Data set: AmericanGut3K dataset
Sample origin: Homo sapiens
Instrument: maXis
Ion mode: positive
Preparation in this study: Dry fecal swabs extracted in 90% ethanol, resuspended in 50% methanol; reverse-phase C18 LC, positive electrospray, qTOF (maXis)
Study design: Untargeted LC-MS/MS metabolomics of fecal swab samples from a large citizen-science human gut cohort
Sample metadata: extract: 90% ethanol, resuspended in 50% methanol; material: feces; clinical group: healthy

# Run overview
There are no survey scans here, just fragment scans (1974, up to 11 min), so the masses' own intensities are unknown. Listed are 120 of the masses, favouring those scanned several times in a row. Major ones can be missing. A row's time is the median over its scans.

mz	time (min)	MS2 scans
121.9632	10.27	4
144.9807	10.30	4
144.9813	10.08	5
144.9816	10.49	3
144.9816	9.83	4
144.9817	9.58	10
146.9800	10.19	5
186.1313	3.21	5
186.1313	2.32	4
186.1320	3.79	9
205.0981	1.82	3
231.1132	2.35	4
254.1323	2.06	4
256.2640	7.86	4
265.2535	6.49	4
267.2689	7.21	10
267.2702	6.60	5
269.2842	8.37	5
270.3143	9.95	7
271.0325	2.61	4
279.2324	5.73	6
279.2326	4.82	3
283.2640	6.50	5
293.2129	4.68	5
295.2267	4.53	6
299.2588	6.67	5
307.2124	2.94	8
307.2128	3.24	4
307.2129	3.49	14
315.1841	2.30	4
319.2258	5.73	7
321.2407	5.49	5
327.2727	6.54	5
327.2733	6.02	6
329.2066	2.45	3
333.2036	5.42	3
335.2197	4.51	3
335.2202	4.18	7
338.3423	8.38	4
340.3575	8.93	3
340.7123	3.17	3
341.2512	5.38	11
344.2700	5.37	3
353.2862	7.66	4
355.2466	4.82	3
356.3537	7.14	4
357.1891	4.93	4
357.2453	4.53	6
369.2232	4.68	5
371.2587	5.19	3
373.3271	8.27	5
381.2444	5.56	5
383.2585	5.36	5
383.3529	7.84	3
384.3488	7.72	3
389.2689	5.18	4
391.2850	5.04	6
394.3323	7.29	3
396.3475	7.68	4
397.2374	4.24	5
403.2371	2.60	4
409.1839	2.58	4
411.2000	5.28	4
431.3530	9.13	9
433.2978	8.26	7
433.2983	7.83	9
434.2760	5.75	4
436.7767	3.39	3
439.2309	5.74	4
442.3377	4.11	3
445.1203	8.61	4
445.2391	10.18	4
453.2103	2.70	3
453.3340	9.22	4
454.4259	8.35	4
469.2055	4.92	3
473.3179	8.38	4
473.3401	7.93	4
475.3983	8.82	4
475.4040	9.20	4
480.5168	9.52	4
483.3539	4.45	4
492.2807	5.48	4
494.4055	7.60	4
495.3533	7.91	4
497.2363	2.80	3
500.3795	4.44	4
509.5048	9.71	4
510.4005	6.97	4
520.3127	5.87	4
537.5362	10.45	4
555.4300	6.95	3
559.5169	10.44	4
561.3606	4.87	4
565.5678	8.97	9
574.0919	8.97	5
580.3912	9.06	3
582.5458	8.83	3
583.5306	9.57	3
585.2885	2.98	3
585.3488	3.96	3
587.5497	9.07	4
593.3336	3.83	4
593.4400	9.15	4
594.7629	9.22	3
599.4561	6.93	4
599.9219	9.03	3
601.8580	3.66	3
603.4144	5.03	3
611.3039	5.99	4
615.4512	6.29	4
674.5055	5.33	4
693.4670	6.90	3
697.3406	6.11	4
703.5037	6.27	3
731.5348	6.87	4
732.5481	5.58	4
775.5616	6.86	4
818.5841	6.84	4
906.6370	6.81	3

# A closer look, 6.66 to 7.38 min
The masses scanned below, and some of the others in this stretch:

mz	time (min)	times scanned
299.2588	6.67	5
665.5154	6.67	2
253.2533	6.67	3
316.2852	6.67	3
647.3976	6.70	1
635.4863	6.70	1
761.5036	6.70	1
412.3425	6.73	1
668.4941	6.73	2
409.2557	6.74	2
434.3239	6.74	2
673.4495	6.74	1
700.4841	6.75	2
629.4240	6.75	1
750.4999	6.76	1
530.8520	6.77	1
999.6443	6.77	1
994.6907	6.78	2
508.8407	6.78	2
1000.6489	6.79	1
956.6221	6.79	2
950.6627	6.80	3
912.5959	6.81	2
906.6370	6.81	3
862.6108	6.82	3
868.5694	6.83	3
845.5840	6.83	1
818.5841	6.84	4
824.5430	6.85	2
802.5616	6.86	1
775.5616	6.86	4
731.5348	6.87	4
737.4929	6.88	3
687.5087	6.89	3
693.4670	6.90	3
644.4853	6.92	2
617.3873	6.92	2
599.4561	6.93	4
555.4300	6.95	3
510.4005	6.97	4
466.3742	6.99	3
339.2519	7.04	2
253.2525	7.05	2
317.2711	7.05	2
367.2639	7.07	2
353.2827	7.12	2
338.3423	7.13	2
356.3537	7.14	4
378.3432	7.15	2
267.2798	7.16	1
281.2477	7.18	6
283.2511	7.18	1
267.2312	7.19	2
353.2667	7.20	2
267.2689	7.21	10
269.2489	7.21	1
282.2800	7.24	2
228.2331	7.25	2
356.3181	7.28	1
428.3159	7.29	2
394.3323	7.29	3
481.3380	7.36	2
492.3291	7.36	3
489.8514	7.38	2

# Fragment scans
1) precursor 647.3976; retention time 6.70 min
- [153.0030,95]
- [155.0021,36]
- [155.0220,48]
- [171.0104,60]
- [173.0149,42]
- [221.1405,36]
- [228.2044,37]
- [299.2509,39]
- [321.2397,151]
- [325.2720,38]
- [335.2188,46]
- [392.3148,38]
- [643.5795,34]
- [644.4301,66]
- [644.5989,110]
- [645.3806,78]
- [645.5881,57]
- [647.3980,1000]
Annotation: No annotation.

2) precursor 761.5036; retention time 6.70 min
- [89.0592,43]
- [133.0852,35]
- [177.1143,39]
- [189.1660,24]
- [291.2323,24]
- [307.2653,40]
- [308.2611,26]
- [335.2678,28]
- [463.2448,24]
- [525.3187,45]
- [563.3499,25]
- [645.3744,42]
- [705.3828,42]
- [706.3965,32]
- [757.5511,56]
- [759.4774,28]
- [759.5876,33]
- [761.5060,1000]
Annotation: Ion formula probably C40H73O13+. A better scan would help confirm this.

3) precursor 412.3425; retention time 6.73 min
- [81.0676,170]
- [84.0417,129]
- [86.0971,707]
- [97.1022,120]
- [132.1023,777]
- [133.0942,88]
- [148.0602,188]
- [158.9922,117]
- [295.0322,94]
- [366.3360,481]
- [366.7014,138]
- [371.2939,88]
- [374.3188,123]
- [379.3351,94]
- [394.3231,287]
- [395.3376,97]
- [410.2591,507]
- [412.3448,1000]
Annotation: Mass differences fit CH2O2 to 366.3360. Fragments with one fitting formula: 132.1023 C6H14NO2+, 86.0971 C5H12N+.

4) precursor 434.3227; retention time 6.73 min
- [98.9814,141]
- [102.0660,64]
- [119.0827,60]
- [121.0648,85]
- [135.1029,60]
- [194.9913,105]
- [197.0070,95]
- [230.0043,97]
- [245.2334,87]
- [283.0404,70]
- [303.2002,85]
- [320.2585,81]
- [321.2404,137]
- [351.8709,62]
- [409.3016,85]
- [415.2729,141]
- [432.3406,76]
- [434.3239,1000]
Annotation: Composition C24H45NNaO4+; not identified further. Another ion of the same compound would help confirm this.

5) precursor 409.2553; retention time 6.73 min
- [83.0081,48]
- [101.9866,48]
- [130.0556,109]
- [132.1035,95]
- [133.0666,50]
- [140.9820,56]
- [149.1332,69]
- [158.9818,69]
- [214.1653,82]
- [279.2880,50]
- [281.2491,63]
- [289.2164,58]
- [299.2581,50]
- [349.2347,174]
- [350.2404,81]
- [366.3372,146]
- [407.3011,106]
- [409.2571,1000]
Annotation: Ion formula probably C21H38NaO6+. A better scan would help confirm this.

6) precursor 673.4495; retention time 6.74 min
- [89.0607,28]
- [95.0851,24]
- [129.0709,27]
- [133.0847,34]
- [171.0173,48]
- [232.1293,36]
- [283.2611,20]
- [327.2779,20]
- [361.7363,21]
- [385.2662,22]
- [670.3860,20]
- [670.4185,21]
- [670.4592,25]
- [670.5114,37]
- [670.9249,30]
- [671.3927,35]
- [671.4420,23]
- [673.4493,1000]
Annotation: Ion formula probably C36H65O11+. A better scan would help confirm this.

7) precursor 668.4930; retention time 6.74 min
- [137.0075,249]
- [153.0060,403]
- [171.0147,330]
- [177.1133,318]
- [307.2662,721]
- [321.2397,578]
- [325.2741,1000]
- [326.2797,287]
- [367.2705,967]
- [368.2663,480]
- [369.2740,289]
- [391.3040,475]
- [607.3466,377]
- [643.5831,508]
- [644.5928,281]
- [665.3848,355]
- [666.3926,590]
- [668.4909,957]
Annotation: Ion formula probably C34H70NO11+. This spectrum alone may not be enough to confirm it.

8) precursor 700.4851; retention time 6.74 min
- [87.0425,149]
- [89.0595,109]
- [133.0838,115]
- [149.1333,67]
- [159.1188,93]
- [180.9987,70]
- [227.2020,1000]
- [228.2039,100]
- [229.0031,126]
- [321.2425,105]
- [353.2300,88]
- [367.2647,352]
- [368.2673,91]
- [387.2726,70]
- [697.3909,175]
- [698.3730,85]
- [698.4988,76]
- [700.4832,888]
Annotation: Composition C34H70NO13+; not identified further. A better scan would help confirm this.

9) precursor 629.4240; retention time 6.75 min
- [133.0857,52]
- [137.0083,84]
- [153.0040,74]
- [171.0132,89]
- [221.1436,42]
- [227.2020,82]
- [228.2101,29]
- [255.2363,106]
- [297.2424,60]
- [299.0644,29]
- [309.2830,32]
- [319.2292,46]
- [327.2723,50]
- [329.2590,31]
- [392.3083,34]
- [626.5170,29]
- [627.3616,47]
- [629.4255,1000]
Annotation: Ion formula probably C34H61O10+. A better scan would help confirm this.

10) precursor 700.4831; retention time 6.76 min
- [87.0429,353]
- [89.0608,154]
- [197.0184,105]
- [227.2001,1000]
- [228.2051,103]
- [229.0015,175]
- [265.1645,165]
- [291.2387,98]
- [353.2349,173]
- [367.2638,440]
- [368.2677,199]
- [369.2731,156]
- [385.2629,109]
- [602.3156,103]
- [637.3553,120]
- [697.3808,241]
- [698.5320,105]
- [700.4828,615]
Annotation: [M+NH4]+ of C34H66O13; a weak lead is CCCCCCCCCCCC(=O)OCCOCCOCCOCCOCCOCCOCCOCCOCCOCCOC(C)=O or something close to it. A better scan would help confirm this. (p = 0.69).
Peak formulas, by exact mass:
  87.0429: C4H7O2+
  227.2001: C14H27O2+
  265.1645: C12H25O6+
  353.2349: C23H31NO2+•
  367.2638: C25H35O2+
  700.4828: C34H70NO13+ (precursor)

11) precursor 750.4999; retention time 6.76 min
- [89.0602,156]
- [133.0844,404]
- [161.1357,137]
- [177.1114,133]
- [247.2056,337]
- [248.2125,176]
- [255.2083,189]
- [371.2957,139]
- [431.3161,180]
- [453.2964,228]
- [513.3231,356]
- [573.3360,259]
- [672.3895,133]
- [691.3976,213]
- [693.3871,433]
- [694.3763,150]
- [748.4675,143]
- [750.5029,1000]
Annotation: Fragments with one fitting formula: 89.0602 C4H9O2+.

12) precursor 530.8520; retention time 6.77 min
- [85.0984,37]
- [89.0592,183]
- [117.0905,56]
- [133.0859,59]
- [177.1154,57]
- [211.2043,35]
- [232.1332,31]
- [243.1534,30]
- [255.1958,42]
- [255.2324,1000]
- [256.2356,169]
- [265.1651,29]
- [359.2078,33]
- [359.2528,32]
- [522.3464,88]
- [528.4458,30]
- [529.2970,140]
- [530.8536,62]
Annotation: Fragments with one fitting formula: 133.0859 C6H13O3+, 89.0592 C4H9O2+.

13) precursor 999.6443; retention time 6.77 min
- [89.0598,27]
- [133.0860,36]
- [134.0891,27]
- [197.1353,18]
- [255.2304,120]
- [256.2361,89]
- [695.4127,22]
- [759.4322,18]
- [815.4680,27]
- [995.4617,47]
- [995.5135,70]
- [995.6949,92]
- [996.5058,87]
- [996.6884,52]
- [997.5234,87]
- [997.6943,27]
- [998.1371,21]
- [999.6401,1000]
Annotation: Ion formula probably C48H96NaO19+. Another ion of the same compound would help confirm this.

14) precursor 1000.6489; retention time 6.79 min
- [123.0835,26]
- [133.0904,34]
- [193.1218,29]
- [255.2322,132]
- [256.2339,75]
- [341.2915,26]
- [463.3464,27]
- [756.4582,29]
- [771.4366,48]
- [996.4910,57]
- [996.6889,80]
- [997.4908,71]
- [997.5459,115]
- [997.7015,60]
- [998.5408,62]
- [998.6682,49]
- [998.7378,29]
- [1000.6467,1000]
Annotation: Unassigned.

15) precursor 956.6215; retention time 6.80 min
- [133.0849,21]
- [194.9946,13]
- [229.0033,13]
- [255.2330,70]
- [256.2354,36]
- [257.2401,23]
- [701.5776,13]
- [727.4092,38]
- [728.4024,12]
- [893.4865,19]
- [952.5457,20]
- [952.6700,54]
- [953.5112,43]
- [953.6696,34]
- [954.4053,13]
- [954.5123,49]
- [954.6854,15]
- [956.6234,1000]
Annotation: Ion formula probably C51H91NO13P+.

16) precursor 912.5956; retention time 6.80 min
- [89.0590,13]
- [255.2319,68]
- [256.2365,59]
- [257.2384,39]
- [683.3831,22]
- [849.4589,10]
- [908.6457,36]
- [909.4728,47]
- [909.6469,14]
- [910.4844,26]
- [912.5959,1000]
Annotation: Ion formula probably C49H87NO12P+. A better scan would help confirm this.

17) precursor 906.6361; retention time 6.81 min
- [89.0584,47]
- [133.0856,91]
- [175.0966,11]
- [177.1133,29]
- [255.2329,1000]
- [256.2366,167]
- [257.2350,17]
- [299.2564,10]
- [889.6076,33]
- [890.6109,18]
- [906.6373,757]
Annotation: Likely CCCCCCCCCCCCCC(=O)OCCOCCOCCOCCOCCOCCOCCOCCOCCOCCOCCOCCOCCOCCOCCO or a close isomer (C44H88O17, [M+NH4]+). (p = 0.78). Class: Fatty Acyls.
Peak formulas, by exact mass:
  133.0856: C6H13O3+
  255.2329: C16H31O2+
  906.6373: C44H92NO17+ (precursor)

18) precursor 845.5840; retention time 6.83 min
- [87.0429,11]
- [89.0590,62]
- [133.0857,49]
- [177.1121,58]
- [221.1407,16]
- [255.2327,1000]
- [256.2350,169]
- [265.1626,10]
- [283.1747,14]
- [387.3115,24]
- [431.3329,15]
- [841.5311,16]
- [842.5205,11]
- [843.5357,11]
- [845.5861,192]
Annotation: [M+H]+ of C42H84O16; a weak lead is CCCCCCCCCCCCCC(=O)OCCOCCOCCOCCOCCOCCOCCOCCOCCOCCOCCOCCOCCOCCO or something close to it. (p = 0.62).
Peak formulas, by exact mass:
  89.0590: C4H9O2+
  133.0857: C6H13O3+
  177.1121: C8H17O4+
  255.2327: C16H31O2+
  845.5861: C42H85O16+ (precursor)

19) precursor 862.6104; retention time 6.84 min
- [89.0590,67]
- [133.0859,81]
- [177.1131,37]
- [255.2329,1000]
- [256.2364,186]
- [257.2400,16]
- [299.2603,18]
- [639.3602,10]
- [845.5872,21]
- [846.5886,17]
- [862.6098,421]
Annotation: Comes out with scan 18, and the two masses fit one molecule, C42H84O16, as [M+H]+ there and [M+NH4]+ here. Likely CCCCCCCCCCCCCC(=O)OCCOCCOCCOCCOCCOCCOCCOCCOCCOCCOCCOCCOCCOCCO or a close isomer (C42H84O16, [M+NH4]+). (p = 0.78). Class: Fatty Acyls.
Peak formulas, by exact mass:
  89.0590: C4H9O2+
  133.0859: C6H13O3+
  255.2329: C16H31O2+
  862.6098: C42H88NO16+ (precursor)

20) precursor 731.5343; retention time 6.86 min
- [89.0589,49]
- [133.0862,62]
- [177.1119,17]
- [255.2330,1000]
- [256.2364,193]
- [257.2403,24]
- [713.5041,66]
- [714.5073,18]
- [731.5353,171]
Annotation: Ion formula probably C37H77O13+. What was isolated is the M+2 isotope of that ion. (p = 0.73)

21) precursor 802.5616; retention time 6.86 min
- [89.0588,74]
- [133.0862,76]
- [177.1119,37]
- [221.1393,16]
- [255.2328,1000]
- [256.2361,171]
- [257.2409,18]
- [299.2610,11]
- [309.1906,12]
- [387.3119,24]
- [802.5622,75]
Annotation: Fragments with one fitting formula: 133.0862 C6H13O3+, 89.0588 C4H9O2+.

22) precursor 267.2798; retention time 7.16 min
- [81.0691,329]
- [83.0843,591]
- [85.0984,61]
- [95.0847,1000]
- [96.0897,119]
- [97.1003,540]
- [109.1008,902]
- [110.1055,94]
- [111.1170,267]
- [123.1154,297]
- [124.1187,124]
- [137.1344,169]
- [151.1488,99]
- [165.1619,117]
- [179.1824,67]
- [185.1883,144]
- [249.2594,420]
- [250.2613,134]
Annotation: Ion formula probably C17H35N2+. (p = 0.60).
Peak formulas, by exact mass:
  81.0691: C6H9+
  83.0843: C6H11+
  95.0847: C7H11+
  97.1003: C7H13+
  109.1008: C8H13+
  111.1170: C8H15+
  151.1488: C11H19+

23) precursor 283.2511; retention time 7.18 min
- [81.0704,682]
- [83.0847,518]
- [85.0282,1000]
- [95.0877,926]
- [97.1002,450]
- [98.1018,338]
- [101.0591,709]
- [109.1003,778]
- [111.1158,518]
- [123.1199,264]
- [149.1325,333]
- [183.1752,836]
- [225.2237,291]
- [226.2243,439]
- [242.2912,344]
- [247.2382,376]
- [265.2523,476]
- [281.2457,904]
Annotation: Fragments with one fitting formula: 83.0847 C6H11+, 81.0704 C6H9+.

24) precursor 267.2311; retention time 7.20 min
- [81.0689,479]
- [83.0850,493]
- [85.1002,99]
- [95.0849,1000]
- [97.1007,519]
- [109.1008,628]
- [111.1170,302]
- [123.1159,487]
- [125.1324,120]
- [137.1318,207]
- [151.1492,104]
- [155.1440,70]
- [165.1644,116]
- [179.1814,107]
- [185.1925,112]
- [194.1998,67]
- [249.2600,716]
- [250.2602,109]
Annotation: Composition C17H31O2+; not identified further. (p = 0.94).
Peak formulas, by exact mass:
  81.0689: C6H9+
  83.0850: C6H11+
  85.1002: C6H13+
  95.0849: C7H11+
  97.1007: C7H13+
  109.1008: C8H13+
  111.1170: C8H15+
  123.1159: C9H15+
  125.1324: C9H17+
  137.1318: C10H17+
  165.1644: C12H21+

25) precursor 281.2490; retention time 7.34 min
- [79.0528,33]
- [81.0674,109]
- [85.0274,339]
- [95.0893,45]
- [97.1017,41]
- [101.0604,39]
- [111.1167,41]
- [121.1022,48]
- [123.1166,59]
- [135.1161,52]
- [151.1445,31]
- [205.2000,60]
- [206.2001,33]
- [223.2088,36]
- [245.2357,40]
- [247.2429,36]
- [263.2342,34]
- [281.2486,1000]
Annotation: C18H33O2+; most likely C18H32O2 as [M+H]+. No structure assigned. (p = 0.76).
Peak formulas, by exact mass:
  85.0274: C4H5O2+
  97.1017: C7H13+
  101.0604: C5H9O2+
  111.1167: C8H15+
  123.1166: C9H15+
  135.1161: C10H15+
  281.2486: C18H33O2+ (precursor)
Chance of each structure for C18H32O2 [M+H]+:
  CCCCCCCCCCCCC1CC(=O)C=C(C)O1 (in silico): 0.14
  5,5-dihexylcyclohexane-1,3-dione, CCCCCCC1(CCCCCC)CC(=O)CC(=O)C1: 0.04
  not listed: 0.82

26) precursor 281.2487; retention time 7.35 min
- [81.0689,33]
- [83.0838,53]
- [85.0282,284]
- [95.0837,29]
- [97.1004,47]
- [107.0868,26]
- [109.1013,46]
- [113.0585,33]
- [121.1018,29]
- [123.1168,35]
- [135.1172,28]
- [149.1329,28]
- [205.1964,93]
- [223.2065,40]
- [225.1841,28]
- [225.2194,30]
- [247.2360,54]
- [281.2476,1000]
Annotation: C18H33O2+; most likely C18H32O2 as [M+H]+. No structure assigned. (p = 0.79).
Peak formulas, by exact mass:
  81.0689: C6H9+
  85.0282: C4H5O2+
  97.1004: C7H13+
  109.1013: C8H13+
  113.0585: C6H9O2+
  121.1018: C9H13+
  123.1168: C9H15+
  135.1172: C10H15+
  149.1329: C11H17+
  223.2065: C15H27O+ loss of C3H6O
  225.1841: C14H25O2+ loss of C4H8
  225.2194: C15H29O+ loss of C3H4O
  281.2476: C18H33O2+ (precursor)
Chance of each structure for C18H32O2 [M+H]+:
  CCCCCCCCCCCCC1CC(=O)C=C(C)O1 (in silico): 0.14
  5,5-dihexylcyclohexane-1,3-dione, CCCCCCC1(CCCCCC)CC(=O)CC(=O)C1: 0.04
  not listed: 0.82

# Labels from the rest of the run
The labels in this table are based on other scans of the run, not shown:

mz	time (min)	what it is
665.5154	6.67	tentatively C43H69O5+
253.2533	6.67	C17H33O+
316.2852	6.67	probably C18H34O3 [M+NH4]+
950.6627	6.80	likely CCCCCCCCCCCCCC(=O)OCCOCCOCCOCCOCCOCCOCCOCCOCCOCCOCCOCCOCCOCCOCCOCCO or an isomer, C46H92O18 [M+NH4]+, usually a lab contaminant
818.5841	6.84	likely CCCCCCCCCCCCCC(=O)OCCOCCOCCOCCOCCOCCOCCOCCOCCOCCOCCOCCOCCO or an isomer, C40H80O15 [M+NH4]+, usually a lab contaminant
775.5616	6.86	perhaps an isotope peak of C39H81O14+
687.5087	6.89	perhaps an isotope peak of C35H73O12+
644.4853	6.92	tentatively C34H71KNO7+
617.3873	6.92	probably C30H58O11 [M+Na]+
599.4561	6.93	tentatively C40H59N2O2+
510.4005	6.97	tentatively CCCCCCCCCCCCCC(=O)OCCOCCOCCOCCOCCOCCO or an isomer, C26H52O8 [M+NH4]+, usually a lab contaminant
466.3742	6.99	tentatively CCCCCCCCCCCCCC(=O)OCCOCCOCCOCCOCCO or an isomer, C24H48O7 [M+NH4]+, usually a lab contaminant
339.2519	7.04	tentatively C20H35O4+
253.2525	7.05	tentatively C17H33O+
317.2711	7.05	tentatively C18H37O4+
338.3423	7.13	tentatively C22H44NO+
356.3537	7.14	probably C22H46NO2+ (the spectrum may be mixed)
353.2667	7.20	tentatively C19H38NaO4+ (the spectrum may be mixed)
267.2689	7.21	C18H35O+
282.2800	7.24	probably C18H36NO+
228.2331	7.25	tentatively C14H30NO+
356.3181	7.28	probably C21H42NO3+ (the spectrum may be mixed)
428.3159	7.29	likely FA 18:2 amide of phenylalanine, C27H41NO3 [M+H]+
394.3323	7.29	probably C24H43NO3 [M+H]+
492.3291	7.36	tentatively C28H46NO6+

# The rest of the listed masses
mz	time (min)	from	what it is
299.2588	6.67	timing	probably [M+H]+ of the molecule that gives 316.2852 (C18H34O3)
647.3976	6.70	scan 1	unknown
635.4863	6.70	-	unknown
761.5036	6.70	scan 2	tentatively C40H73O13+
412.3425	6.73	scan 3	unknown
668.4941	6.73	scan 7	tentatively C34H70NO11+
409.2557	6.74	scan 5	tentatively C21H38NaO6+
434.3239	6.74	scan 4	probably C24H45NNaO4+
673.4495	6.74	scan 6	tentatively C36H65O11+
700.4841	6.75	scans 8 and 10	tentatively CCCCCCCCCCCC(=O)OCCOCCOCCOCCOCCOCCOCCOCCOCCOCCOC(C)=O or an isomer, C34H66O13 [M+NH4]+, usually a lab contaminant
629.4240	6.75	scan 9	tentatively C34H61O10+
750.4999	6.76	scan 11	unknown
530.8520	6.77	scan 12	unknown
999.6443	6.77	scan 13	tentatively C48H96NaO19+
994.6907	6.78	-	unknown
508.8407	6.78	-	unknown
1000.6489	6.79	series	likely an ethoxylated polymer, one of a series 44.026 Da apart in neutral mass
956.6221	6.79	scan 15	tentatively C51H91NO13P+, in a PEG-type series, so probably a contaminant
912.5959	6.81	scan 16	tentatively C49H87NO12P+, in a PEG-type series, so probably a contaminant
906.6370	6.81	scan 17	likely CCCCCCCCCCCCCC(=O)OCCOCCOCCOCCOCCOCCOCCOCCOCCOCCOCCOCCOCCOCCOCCO or an isomer, C44H88O17 [M+NH4]+, usually a lab contaminant
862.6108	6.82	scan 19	likely CCCCCCCCCCCCCC(=O)OCCOCCOCCOCCOCCOCCOCCOCCOCCOCCOCCOCCOCCOCCO or an isomer, C42H84O16 [M+NH4]+, usually a lab contaminant
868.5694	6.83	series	likely an ethoxylated polymer, one of a series 44.026 Da apart in neutral mass
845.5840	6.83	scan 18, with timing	probably [M+H]+ of the molecule that gives 862.6108 (C42H84O16), usually a lab contaminant
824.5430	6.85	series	likely an ethoxylated polymer, one of a series 44.026 Da apart in neutral mass
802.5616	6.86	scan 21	unknown
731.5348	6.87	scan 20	perhaps an isotope peak of C37H77O13+
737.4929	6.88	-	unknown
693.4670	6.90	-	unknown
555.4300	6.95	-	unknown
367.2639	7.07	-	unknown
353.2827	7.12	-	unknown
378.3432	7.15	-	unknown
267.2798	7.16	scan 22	tentatively C17H35N2+
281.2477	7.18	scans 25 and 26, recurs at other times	probably C18H32O2 [M+H]+ (perhaps background, or a peak's tail)
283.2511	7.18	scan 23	unknown
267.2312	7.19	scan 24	C17H31O2+
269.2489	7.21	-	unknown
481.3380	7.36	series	likely an ethoxylated polymer, one of a series 44.026 Da apart in neutral mass
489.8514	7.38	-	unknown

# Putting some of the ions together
- At 6.67 min, 2 masses probably come from one molecule, C18H34O3: 316.2852 [M+NH4]+ and 299.2588 [M+H]+.
- At 6.82 min, 2 masses probably come from one molecule, likely CCCCCCCCCCCCCC(=O)OCCOCCOCCOCCOCCOCCOCCOCCOCCOCCOCCOCCOCCOCCO or an isomer (C42H84O16), usually a lab contaminant: 862.6108 [M+NH4]+ and 845.5840 [M+H]+.